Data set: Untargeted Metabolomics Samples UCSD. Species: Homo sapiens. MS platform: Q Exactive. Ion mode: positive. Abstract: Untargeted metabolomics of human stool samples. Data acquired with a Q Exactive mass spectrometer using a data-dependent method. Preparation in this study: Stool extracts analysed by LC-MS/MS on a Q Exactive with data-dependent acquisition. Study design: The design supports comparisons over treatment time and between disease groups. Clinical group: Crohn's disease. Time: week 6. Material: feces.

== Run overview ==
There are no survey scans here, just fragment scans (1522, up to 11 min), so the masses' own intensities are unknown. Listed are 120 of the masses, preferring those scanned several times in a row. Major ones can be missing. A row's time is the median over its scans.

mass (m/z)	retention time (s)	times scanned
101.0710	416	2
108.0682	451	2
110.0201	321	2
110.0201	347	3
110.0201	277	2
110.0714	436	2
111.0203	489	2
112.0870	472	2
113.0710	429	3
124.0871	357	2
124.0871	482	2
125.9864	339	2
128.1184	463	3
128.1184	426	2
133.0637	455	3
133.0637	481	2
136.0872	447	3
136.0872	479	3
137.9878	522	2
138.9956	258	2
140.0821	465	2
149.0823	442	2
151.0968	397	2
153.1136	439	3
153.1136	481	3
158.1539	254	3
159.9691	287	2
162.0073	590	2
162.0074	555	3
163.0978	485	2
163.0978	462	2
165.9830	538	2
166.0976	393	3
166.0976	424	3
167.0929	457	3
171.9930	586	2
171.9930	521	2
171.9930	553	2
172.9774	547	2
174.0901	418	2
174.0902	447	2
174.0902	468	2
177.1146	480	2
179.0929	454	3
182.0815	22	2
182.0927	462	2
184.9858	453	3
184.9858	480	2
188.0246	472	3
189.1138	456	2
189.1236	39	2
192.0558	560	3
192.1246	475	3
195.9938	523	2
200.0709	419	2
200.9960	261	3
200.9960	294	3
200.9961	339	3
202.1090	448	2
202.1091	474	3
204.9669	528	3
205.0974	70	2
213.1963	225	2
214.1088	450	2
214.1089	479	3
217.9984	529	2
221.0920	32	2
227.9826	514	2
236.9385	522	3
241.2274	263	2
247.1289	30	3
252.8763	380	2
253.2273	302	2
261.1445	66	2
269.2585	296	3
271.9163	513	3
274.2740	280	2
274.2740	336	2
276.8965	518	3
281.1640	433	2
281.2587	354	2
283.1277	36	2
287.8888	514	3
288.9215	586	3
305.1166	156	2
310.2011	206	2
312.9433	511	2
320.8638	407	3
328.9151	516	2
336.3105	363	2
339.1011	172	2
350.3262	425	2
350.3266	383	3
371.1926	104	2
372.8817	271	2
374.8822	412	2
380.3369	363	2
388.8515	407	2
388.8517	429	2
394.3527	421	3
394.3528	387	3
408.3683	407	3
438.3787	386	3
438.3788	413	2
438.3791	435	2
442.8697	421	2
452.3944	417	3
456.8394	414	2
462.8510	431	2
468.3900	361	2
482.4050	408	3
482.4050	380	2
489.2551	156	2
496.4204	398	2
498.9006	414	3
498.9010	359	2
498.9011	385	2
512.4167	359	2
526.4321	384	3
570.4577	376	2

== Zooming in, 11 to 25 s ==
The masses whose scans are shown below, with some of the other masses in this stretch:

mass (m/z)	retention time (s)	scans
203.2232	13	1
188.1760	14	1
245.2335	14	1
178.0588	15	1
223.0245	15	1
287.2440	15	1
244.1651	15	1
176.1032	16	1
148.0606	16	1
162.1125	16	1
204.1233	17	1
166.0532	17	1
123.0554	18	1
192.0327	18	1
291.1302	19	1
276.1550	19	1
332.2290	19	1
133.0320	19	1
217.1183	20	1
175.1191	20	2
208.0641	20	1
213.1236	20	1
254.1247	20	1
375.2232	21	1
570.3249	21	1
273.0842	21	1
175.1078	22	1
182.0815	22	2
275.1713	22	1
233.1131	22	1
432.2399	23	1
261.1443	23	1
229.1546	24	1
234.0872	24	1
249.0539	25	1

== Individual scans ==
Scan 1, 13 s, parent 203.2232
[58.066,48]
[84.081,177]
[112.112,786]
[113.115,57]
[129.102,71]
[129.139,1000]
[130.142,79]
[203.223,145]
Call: Level 2: Spermine | C10H26N4 | [M+H]+ | NCCCNCCCCNCCCN.
Annotated peaks:
203.223 = C10H27N4+ (precursor)
129.139 = C7H17N2+ (piece *CCCCNCCCN)
84.081 = C5H10N+
58.066 = C3H8N+

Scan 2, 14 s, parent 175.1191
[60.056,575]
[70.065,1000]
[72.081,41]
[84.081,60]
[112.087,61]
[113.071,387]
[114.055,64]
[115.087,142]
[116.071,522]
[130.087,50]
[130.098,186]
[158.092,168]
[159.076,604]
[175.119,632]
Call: Ion formula C6H15N4O2+; adduct and structure open. Possibly formed in the source. Confidence 1.00.
Annotated peaks:
175.119 = C6H15N4O2+ (precursor)
158.092 = C6H12N3O2+
130.098 = C5H12N3O+
116.071 = C5H10NO2+
115.087 = C5H11N2O+
114.055 = C5H8NO2+
113.071 = C5H9N2O+
112.087 = C5H10N3+
84.081 = C5H10N+
72.081 = C4H10N+
70.065 = C4H8N+

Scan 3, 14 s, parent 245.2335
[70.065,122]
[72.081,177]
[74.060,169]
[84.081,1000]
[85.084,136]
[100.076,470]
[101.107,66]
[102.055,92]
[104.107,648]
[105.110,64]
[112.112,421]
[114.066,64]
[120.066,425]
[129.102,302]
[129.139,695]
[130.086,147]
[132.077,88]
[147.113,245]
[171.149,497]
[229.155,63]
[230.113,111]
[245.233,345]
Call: [M+H]+ of C12H28N4O; a weak lead is N1-acetylspermine, CC(=O)NCCCNCCCCNCCCN or something close to it. Confidence 0.50.
Annotated peaks:
245.233 = C12H29N4O+ (precursor)
171.149 = C9H19N2O+
129.139 = C7H17N2+
129.102 = C6H13N2O+
114.066 = C4H8N3O+
112.112 = C7H14N+
104.107 = C5H14NO+
101.107 = C5H13N2+
100.076 = C5H10NO+
84.081 = C5H10N+
74.060 = C3H8NO+
72.081 = C4H10N+
70.065 = C4H8N+
Structure candidates for C12H28N4O [M+H]+, most likely first:
0.27 N1-acetylspermine, CC(=O)NCCCNCCCCNCCCN
0.15 CC(=O)NCCCCNCCCNCCCN
0.58 not listed

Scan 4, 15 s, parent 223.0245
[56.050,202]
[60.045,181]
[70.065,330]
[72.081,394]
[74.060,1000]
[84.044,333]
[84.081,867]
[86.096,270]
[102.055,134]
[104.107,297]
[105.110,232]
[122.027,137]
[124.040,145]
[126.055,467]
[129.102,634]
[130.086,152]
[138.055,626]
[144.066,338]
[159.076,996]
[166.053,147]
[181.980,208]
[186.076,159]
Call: Fragments with one fitting formula: 144.066 C6H10NO3+, 74.060 C3H8NO+, 60.045 C2H6NO+.

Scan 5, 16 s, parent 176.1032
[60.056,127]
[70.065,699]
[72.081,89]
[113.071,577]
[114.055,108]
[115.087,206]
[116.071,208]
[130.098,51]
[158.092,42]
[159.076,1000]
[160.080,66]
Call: [M+H]+ of Citrulline (C6H13N3O3); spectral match. NC(=O)NCCCC(N)C(=O)O.
Annotated peaks:
159.076 = C6H11N2O3+
130.098 = C5H12N3O+
116.071 = C5H10NO2+ (piece *CCCC(N)C(=O)O)
115.087 = C5H11N2O+
114.055 = C5H8NO2+
113.071 = C5H9N2O+
70.065 = C4H8N+

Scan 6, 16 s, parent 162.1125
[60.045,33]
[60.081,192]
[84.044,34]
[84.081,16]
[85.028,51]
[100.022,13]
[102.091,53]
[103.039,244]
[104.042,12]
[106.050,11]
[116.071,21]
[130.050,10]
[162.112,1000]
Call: Ion formula C7H16NO3+; adduct and structure open. Confidence 1.00.
Annotated peaks:
162.112 = C7H16NO3+ (precursor)
116.071 = C5H10NO2+
106.050 = C3H8NO3+
103.039 = C4H7O3+
102.091 = C5H12NO+
85.028 = C4H5O2+
84.081 = C5H10N+
84.044 = C4H6NO+
60.081 = C3H10N+
60.045 = C2H6NO+

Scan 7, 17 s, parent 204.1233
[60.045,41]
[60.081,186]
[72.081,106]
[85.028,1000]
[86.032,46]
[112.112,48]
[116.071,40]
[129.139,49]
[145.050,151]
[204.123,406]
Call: Ion formula C9H18NO4+; adduct and structure open. Confidence 1.00.
Annotated peaks:
204.123 = C9H18NO4+ (precursor)
145.050 = C6H9O4+
116.071 = C5H10NO2+
112.112 = C7H14N+
85.028 = C4H5O2+
72.081 = C4H10N+
60.081 = C3H10N+
60.045 = C2H6NO+

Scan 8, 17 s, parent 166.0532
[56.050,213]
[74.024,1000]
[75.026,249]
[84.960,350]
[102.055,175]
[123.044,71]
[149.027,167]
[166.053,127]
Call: [M+H]+ of Methionine sulfoxide (C5H11NO3S); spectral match. CS(=O)CCC(N)C(=O)O.
Annotated peaks:
166.053 = C5H12NO3S+ (precursor)
149.027 = C5H9O3S+
102.055 = C4H8NO2+ (piece *CCC(N)C(=O)O)
74.024 = C2H4NO2+
56.050 = C3H6N+

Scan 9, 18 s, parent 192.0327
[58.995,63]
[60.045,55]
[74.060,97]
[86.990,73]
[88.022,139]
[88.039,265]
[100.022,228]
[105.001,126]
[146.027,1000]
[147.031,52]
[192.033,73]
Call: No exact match. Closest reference: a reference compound, CC(NC(CS)C(=O)O)C(=O)O ([M+H]+ 194.0482), shifted by -2.0157 (-H2). (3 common, 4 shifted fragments) That gives C6H9NO4S ([M+H]+). Most simply two fewer hydrogens (one more ring or double bond), position undetermined. The link is tentative.
Annotated peaks:
192.033 = C6H10NO4S+ (precursor)
146.027 = C5H8NO2S+
105.001 = C3H5O2S+
100.022 = C4H6NS+
88.039 = C3H6NO2+
86.990 = C3H3OS+
58.995 = C2H3S+

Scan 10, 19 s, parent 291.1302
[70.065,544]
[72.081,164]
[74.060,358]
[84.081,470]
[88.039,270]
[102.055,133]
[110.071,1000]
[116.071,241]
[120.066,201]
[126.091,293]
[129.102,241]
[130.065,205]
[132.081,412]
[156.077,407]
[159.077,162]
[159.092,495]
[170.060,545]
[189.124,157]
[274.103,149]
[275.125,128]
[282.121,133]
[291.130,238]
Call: Tentative composition C10H19N4O6+. Confidence 0.84.
Annotated peaks:
291.130 = C10H19N4O6+ (precursor)
274.103 = C10H16N3O6+
189.124 = C8H17N2O3+
159.077 = C6H11N2O3+
156.077 = C6H10N3O2+
132.081 = C9H10N+
130.065 = C9H8N+
129.102 = C6H13N2O+
126.091 = C7H12NO+
120.066 = C4H10NO3+
116.071 = C5H10NO2+
110.071 = C5H8N3+
102.055 = C4H8NO2+
88.039 = C3H6NO2+
84.081 = C5H10N+
74.060 = C3H8NO+
72.081 = C4H10N+
70.065 = C4H8N+
Structure candidates for C10H18N4O6 [M+H]+, most likely first:
0.36 Argininosuccinic acid, N=C(NCCCC(N)C(=O)O)NC(CC(=O)O)C(=O)O
0.04 Thr-Gly-Asn, CC(O)C(N)C(=O)NCC(=O)NC(CC(N)=O)C(=O)O
0.60 not listed

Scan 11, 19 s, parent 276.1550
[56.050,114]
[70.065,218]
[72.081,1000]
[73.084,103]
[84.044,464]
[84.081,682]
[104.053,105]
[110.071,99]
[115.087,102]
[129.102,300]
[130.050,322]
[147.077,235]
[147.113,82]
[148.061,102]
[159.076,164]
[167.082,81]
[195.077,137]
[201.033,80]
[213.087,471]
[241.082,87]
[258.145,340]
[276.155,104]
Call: Ion C11H22N3O5+, likely [M+H]+ of C11H21N3O5; structure open. Confidence 0.91.
Annotated peaks:
276.155 = C11H22N3O5+ (precursor)
258.145 = C11H20N3O4+
213.087 = C9H13N2O4+
195.077 = C9H11N2O3+
167.082 = C8H11N2O2+
159.076 = C6H11N2O3+
148.061 = C5H10NO4+
147.113 = C6H15N2O2+
147.077 = C5H11N2O3+
130.050 = C5H8NO3+
129.102 = C6H13N2O+
115.087 = C5H11N2O+
110.071 = C5H8N3+
84.081 = C5H10N+
84.044 = C4H6NO+
72.081 = C4H10N+
70.065 = C4H8N+
56.050 = C3H6N+
Structure candidates for C11H21N3O5 [M+H]+, most likely first:
0.06 lysylglutamic acid, NCCCCC(N)C(=O)NC(CCC(=O)O)C(=O)O
0.04 Val-Gly-Thr, CC(C)C(N)C(=O)NCC(=O)NC(C(=O)O)C(C)O
0.90 not listed

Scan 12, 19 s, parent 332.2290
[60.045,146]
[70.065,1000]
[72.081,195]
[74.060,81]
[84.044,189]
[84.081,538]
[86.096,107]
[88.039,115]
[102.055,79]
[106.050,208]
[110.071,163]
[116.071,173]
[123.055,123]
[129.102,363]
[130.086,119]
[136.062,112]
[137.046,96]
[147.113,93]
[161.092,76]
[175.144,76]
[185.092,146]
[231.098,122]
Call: Fragments with one fitting formula: 161.092 C6H13N2O3+, 147.113 C6H15N2O2+, 130.086 C6H12NO2+, 129.102 C6H13N2O+, 123.055 C6H7N2O+, 116.071 C5H10NO2+, 110.071 C5H8N3+, 106.050 C3H8NO3+, 102.055 C4H8NO2+, 88.039 C3H6NO2+, 86.096 C5H12N+, 84.081 C5H10N+, 84.044 C4H6NO+, 74.060 C3H8NO+, 72.081 C4H10N+, 70.065 C4H8N+, 60.045 C2H6NO+. Commonly read as 110.071 (histidine immonium), 84.081 (lysine or pipecolate immonium), 84.044 (glutamate or glutamine fragment), though other structures fit. Candidate ion formulas, none certain: C14H30N5O4+, score 0.36.

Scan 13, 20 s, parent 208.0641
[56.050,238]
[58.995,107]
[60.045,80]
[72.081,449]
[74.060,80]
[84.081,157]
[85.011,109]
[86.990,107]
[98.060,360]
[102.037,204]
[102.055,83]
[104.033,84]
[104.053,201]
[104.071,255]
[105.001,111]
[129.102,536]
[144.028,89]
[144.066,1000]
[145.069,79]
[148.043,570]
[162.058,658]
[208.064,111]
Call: Ion C7H14NO4S+, likely [M+H]+ of C7H13NO4S; structure open. Confidence 0.97.
Annotated peaks:
208.064 = C7H14NO4S+ (precursor)
162.058 = C6H12NO2S+
148.043 = C5H10NO2S+
144.066 = C6H10NO3+
105.001 = C3H5O2S+
104.071 = C4H10NO2+
104.053 = C4H10NS+
102.055 = C4H8NO2+
102.037 = C4H8NS+
98.060 = C5H8NO+
86.990 = C3H3OS+
85.011 = C4H5S+
84.081 = C5H10N+
74.060 = C3H8NO+
72.081 = C4H10N+
60.045 = C2H6NO+
58.995 = C2H3S+
56.050 = C3H6N+
Structure candidates for C7H13NO4S [M+H]+, most likely first:
0.28 N-Acetylmethionine sulfoxide, CC(=O)NC(CCS(C)=O)C(=O)O
0.72 not listed

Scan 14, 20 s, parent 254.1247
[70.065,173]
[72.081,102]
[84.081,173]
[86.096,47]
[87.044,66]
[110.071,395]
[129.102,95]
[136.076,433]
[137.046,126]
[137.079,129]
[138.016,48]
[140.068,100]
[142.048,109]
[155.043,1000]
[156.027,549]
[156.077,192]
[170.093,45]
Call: Tentative composition C10H16N5O3+. A better scan would help confirm this. Confidence 0.69.
Annotated peaks:
170.093 = C7H12N3O2+
156.077 = C6H10N3O2+
142.048 = C4H6N4O2+•
137.046 = C5H5N4O+
136.076 = C8H10NO+
129.102 = C6H13N2O+
110.071 = C5H8N3+
87.044 = C4H7O2+
86.096 = C5H12N+
84.081 = C5H10N+
72.081 = C4H10N+
70.065 = C4H8N+
Structure candidates for C10H12N4O3 [M+NH4]+, most likely first:
0.24 Didanosine, O=c1nc[nH]c2c1ncn2C1CCC(CO)O1
0.76 not listed

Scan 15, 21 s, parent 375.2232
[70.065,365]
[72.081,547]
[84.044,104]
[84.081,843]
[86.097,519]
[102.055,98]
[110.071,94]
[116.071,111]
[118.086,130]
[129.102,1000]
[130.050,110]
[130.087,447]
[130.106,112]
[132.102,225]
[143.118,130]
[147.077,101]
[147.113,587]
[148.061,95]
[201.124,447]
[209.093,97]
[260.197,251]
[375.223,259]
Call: Ion C16H31N4O6+, likely [M+H]+ of C16H30N4O6; structure open. Confidence 0.89.
Annotated peaks:
375.223 = C16H31N4O6+ (precursor)
260.197 = C12H26N3O3+
201.124 = C9H17N2O3+
148.061 = C5H10NO4+
147.113 = C6H15N2O2+
147.077 = C5H11N2O3+
143.118 = C7H15N2O+
132.102 = C6H14NO2+
130.087 = C6H12NO2+
130.050 = C5H8NO3+
129.102 = C6H13N2O+
118.086 = C5H12NO2+
116.071 = C5H10NO2+
110.071 = C5H8N3+
102.055 = C4H8NO2+
86.097 = C5H12N+
84.081 = C5H10N+
84.044 = C4H6NO+
72.081 = C4H10N+
70.065 = C4H8N+
Structure candidates for C16H30N4O6 [M+H]+, most likely first:
0.27 aspartylleucyllysine, CC(C)CC(NC(=O)C(N)CC(=O)O)C(=O)NC(CCCCN)C(=O)O
0.06 aspartylisoleucyllysine, CCC(C)C(NC(=O)C(N)CC(=O)O)C(=O)NC(CCCCN)C(=O)O
0.04 leucylaspartyllysine, CC(C)CC(N)C(=O)NC(CC(=O)O)C(=O)NC(CCCCN)C(=O)O
0.63 not listed

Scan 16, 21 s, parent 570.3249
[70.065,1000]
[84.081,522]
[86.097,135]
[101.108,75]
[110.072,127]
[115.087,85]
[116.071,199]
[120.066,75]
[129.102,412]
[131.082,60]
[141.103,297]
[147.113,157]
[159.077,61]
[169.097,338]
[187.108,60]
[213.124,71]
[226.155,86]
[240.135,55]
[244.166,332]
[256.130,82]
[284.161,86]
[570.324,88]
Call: Ion C25H44N7O8+, likely [M+H]+ of C25H43N7O8; structure open. Confidence 0.95.
Annotated peaks:
570.324 = C25H44N7O8+ (precursor)
256.130 = C11H18N3O4+
244.166 = C11H22N3O3+
240.135 = C11H18N3O3+
226.155 = C11H20N3O2+
213.124 = C10H17N2O3+
187.108 = C8H15N2O3+
169.097 = C8H13N2O2+
159.077 = C6H11N2O3+
147.113 = C6H15N2O2+
141.103 = C7H13N2O+
131.082 = C5H11N2O2+
129.102 = C6H13N2O+
120.066 = C4H10NO3+
116.071 = C5H10NO2+
115.087 = C5H11N2O+
110.072 = C5H8N3+
101.108 = C5H13N2+
86.097 = C5H12N+
84.081 = C5H10N+
70.065 = C4H8N+
Structure candidates for C25H43N7O8 [M+H]+, most likely first:
0.17 CC(NC(=O)C(N)CO)C(=O)N1CCCC1C(=O)NC(C)C(=O)N1CCCC1C(=O)NC(CCCCN)C(=O)O (in silico)
0.83 not listed

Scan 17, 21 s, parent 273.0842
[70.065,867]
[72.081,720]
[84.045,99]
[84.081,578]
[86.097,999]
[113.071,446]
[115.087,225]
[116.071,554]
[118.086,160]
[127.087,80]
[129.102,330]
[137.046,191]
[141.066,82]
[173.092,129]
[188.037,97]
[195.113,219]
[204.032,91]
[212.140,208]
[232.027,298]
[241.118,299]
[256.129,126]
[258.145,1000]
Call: Fragments with one fitting formula: 173.092 C7H13N2O3+, 141.066 C6H9N2O2+, 137.046 C5H5N4O+, 129.102 C6H13N2O+, 127.087 C6H11N2O+, 118.086 C5H12NO2+, 116.071 C5H10NO2+, 115.087 C5H11N2O+, 113.071 C5H9N2O+, 86.097 C5H12N+, 84.081 C5H10N+, 84.045 C4H6NO+, 72.081 C4H10N+, 70.065 C4H8N+. Commonly read as 86.097 (leucine or isoleucine immonium), 84.081 (lysine or pipecolate immonium), 70.065 (proline immonium), though other structures fit.

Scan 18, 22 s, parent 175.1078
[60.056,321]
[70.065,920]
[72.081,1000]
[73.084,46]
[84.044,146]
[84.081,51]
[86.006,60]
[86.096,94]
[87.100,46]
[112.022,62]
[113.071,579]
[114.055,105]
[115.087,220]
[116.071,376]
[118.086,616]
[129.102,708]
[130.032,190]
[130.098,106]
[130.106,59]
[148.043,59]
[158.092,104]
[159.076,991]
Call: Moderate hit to Gly-Val, CC(C)C(NC(=O)CN)C(=O)O; C7H14N2O3 as [M+H]+. The formula is firmer than the structure.
Annotated peaks:
159.076 = C6H11N2O3+
129.102 = C6H13N2O+
118.086 = C5H12NO2+
116.071 = C5H10NO2+
115.087 = C5H11N2O+
114.055 = C5H8NO2+
113.071 = C5H9N2O+
86.096 = C5H12N+
84.081 = C5H10N+
84.044 = C4H6NO+
72.081 = C4H10N+
70.065 = C4H8N+

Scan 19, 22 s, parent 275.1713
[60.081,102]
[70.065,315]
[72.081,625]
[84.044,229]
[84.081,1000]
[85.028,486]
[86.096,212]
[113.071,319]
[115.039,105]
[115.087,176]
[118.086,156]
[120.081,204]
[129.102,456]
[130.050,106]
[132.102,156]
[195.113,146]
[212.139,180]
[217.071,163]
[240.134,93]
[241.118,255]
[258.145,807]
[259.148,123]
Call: Ion C11H23N4O4+, likely [M+H]+ of C11H22N4O4; structure open. Confidence 0.82.
Annotated peaks:
258.145 = C11H20N3O4+
240.134 = C11H18N3O3+
212.139 = C10H18N3O2+
195.113 = C10H15N2O2+
132.102 = C6H14NO2+
130.050 = C5H8NO3+
129.102 = C6H13N2O+
120.081 = C8H10N+
118.086 = C5H12NO2+
115.087 = C5H11N2O+
115.039 = C5H7O3+
113.071 = C5H9N2O+
86.096 = C5H12N+
85.028 = C4H5O2+
84.081 = C5H10N+
84.044 = C4H6NO+
72.081 = C4H10N+
70.065 = C4H8N+
60.081 = C3H10N+
Structure candidates for C11H22N4O4 [M+H]+, most likely first:
0.45 CC(C)C(NC(=O)C(N)CCCNC(N)=O)C(=O)O
0.55 not listed

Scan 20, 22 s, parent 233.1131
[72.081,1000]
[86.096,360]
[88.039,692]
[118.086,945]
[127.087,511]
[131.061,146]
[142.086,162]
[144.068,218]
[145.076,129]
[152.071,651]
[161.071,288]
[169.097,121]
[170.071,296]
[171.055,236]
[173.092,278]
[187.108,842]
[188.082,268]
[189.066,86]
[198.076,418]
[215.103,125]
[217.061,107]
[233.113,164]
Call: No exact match. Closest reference: aspartylleucine, CC(C)CC(NC(=O)C(N)CC(=O)O)C(=O)O ([M+H]+ 247.1288), shifted by -14.0157 (-CH2). (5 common, 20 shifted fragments) That gives C9H16N2O5 ([M+H]+). Treat the relationship as a lead only.
Annotated peaks:
233.113 = C9H17N2O5+ (precursor)
215.103 = C9H15N2O4+
198.076 = C9H12NO4+
187.108 = C8H15N2O3+
173.092 = C7H13N2O3+
169.097 = C8H13N2O2+
152.071 = C8H10NO2+
142.086 = C7H12NO2+
127.087 = C6H11N2O+
118.086 = C5H12NO2+
88.039 = C3H6NO2+
86.096 = C5H12N+
72.081 = C4H10N+

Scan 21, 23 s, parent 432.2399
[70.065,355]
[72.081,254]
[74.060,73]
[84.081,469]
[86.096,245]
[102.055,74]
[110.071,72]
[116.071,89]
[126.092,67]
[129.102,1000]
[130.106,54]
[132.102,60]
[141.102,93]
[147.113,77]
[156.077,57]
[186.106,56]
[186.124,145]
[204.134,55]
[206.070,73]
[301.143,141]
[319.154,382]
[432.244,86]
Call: Fragments with one fitting formula: 156.077 C6H10N3O2+, 147.113 C6H15N2O2+, 141.102 C7H13N2O+, 132.102 C6H14NO2+, 129.102 C6H13N2O+, 126.092 C7H12NO+, 116.071 C5H10NO2+, 110.071 C5H8N3+, 102.055 C4H8NO2+, 86.096 C5H12N+, 84.081 C5H10N+, 74.060 C3H8NO+, 72.081 C4H10N+, 70.065 C4H8N+. Commonly read as 86.096 (leucine or isoleucine immonium), 84.081 (lysine or pipecolate immonium), 70.065 (proline immonium), though other structures fit.

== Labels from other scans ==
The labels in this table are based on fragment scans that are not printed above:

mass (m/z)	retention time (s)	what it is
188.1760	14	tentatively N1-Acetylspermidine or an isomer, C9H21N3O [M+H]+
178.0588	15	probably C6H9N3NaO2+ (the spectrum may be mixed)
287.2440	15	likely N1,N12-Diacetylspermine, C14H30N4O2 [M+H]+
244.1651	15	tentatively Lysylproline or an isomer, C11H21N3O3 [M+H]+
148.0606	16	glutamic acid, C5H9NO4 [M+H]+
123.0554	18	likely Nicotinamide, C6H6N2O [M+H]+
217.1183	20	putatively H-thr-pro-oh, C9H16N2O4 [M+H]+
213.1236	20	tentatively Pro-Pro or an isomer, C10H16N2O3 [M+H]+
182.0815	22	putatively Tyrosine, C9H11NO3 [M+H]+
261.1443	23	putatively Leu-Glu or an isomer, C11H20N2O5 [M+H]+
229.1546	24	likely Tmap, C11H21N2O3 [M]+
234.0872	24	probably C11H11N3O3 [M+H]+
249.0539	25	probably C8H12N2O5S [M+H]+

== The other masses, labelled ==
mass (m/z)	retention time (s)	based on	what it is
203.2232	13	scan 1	putatively Spermine, C10H26N4 [M+H]+
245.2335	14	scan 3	tentatively N1-acetylspermine or an isomer, C12H28N4O [M+H]+
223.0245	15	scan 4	unknown
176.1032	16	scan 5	putatively Citrulline, C6H13N3O3 [M+H]+
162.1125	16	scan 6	C7H16NO3+
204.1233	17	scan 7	C9H18NO4+
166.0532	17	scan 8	putatively Methionine sulfoxide, C5H11NO3S [M+H]+
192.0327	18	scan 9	probably C6H9NO4S [M+H]+
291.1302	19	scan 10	tentatively C10H19N4O6+
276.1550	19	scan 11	probably C11H21N3O5 [M+H]+
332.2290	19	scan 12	unknown
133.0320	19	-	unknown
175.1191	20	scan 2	C6H15N4O2+
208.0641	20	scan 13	probably C7H13NO4S [M+H]+
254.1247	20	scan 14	tentatively C10H16N5O3+
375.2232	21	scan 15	probably C16H30N4O6 [M+H]+
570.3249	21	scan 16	probably C25H43N7O8 [M+H]+
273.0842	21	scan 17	unknown
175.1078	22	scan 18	tentatively Gly-Val or an isomer, C7H14N2O3 [M+H]+
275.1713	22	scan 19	probably C11H22N4O4 [M+H]+
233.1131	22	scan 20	probably C9H16N2O5 [M+H]+
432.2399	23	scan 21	unknown